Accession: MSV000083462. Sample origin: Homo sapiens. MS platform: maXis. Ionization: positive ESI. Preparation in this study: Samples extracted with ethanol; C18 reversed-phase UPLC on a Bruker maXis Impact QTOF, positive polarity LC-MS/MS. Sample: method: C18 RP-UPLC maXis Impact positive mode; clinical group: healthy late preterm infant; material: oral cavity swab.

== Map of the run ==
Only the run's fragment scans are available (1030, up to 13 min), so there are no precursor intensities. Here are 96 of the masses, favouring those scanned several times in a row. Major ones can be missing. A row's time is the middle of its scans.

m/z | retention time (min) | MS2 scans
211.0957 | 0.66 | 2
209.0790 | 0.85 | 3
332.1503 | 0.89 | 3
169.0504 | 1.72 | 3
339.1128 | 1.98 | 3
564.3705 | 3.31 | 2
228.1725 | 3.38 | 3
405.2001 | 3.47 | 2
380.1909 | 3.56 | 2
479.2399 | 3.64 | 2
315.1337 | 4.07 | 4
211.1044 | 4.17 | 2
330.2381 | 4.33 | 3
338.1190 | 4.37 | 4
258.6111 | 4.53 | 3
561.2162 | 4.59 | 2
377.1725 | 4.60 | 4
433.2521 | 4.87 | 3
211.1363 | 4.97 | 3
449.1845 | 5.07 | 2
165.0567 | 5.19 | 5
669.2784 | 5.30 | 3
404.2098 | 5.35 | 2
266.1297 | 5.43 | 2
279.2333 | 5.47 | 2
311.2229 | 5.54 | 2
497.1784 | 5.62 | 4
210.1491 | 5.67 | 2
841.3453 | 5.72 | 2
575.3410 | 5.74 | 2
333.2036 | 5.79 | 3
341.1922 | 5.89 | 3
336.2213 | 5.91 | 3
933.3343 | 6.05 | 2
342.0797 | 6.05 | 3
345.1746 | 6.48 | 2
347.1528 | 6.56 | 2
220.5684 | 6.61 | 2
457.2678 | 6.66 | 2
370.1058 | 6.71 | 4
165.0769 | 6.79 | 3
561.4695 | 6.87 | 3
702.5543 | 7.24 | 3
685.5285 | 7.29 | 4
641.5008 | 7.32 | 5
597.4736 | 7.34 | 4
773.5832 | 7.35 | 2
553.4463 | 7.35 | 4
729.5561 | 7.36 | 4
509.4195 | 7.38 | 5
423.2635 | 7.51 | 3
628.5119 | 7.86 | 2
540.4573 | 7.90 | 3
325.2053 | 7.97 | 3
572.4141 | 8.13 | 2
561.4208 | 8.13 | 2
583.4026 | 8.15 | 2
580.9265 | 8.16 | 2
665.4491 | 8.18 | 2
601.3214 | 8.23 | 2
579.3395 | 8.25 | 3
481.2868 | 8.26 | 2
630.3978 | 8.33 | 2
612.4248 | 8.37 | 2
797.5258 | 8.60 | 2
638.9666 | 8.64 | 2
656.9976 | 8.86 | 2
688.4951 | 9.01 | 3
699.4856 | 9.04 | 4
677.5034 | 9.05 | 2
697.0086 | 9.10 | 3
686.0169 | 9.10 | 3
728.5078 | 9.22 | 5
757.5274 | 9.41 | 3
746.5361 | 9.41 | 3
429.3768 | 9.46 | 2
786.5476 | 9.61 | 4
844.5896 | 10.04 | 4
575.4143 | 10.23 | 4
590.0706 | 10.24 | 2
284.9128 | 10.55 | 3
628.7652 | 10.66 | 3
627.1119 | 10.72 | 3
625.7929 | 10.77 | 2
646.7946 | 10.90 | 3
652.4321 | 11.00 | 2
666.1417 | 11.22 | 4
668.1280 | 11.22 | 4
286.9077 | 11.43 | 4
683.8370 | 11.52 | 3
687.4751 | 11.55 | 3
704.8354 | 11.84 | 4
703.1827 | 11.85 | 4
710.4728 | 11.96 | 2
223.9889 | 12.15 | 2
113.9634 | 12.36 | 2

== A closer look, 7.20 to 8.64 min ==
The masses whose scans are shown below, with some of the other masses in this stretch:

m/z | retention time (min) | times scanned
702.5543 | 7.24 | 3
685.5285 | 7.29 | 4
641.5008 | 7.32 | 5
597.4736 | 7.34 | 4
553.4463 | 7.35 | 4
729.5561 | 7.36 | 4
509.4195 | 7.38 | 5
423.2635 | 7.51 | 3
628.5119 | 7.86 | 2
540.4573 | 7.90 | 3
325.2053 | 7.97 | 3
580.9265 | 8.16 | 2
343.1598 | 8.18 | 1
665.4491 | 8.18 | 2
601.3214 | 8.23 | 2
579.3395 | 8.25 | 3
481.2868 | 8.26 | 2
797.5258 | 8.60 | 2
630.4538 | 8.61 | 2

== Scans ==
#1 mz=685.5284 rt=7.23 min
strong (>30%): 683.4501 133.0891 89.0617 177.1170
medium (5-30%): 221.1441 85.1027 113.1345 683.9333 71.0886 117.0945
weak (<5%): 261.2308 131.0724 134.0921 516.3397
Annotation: Fragments with one fitting formula: 113.1345 C8H17+, 89.0617 C4H9O2+, 85.1027 C6H13+. Often a marker: 89.0617 (polyethylene glycol unit); isomers are possible.

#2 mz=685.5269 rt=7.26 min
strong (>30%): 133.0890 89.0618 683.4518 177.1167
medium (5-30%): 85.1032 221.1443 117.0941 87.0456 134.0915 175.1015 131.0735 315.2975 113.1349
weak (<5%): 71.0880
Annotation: Fragments with one fitting formula: 87.0456 C4H7O2+, 85.1032 C6H13+.

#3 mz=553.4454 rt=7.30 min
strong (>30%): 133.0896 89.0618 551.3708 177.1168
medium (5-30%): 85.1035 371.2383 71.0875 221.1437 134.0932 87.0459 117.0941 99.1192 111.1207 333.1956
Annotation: Tentative composition C28H61N2O8+. Another ion of the same compound would help confirm this.

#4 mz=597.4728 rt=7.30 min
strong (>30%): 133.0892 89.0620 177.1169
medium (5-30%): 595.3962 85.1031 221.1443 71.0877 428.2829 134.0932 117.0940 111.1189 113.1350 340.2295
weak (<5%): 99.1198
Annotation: Fragments with one fitting formula: 111.1189 C8H15+, 85.1031 C6H13+.

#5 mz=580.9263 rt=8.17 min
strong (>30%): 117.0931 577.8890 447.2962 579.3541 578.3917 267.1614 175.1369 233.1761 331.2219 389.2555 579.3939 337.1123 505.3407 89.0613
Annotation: Fragments with one fitting formula: 117.0931 C6H13O2+, 89.0613 C4H9O2+. Often a marker: 89.0613 (polyethylene glycol unit); isomers are possible.

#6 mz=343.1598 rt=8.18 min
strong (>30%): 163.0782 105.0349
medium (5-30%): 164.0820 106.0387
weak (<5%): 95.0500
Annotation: Candidate ion formulas, none certain: C18H23N4OS+, score 0.37.

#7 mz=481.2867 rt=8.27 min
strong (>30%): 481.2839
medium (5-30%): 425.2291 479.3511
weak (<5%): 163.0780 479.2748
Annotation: Tentative composition C32H37N2O2+. This scan alone may not settle the call.

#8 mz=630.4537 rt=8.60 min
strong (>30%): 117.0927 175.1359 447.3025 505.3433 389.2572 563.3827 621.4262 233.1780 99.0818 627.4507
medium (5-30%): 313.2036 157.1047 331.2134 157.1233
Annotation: Ion formula C32H65NNaO9+; adduct and structure open. Another ion of the same compound would help confirm this.
Peak assignments:
m/z 505.3433 C26H49O9+
m/z 389.2572 C20H37O7+
m/z 313.2036 C17H29O5+
m/z 157.1233 C9H17O2+
m/z 117.0927 C6H13O2+
m/z 99.0818 C6H11O+

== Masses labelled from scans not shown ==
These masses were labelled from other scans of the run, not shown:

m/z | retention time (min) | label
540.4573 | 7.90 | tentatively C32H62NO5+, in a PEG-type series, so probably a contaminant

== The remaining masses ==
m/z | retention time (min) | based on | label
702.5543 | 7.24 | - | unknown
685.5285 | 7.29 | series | probably a PEG-type polymer or detergent, in a series with steps of C2H4O
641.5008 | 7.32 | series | probably a PEG-type polymer or detergent, in a series with steps of C2H4O
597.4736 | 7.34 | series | probably a PEG-type polymer or detergent, in a series with steps of C2H4O
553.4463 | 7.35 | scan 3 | tentatively C28H61N2O8+
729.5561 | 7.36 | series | probably a PEG-type polymer or detergent, in a series with steps of C2H4O
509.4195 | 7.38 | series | probably a PEG-type polymer or detergent, in a series with steps of C2H4O
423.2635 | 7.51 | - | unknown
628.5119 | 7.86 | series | probably a PEG-type polymer or detergent, in a series with steps of C2H4O
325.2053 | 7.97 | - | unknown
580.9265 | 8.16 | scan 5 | unknown
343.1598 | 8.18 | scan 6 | unknown
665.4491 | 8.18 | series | probably a PEG-type polymer or detergent, in a series with steps of C2H4O
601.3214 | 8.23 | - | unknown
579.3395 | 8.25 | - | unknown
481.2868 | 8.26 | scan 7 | tentatively C32H37N2O2+
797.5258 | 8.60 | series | probably a PEG-type polymer or detergent, in a series with steps of C2H4O
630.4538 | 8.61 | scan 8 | probably C32H65NNaO9+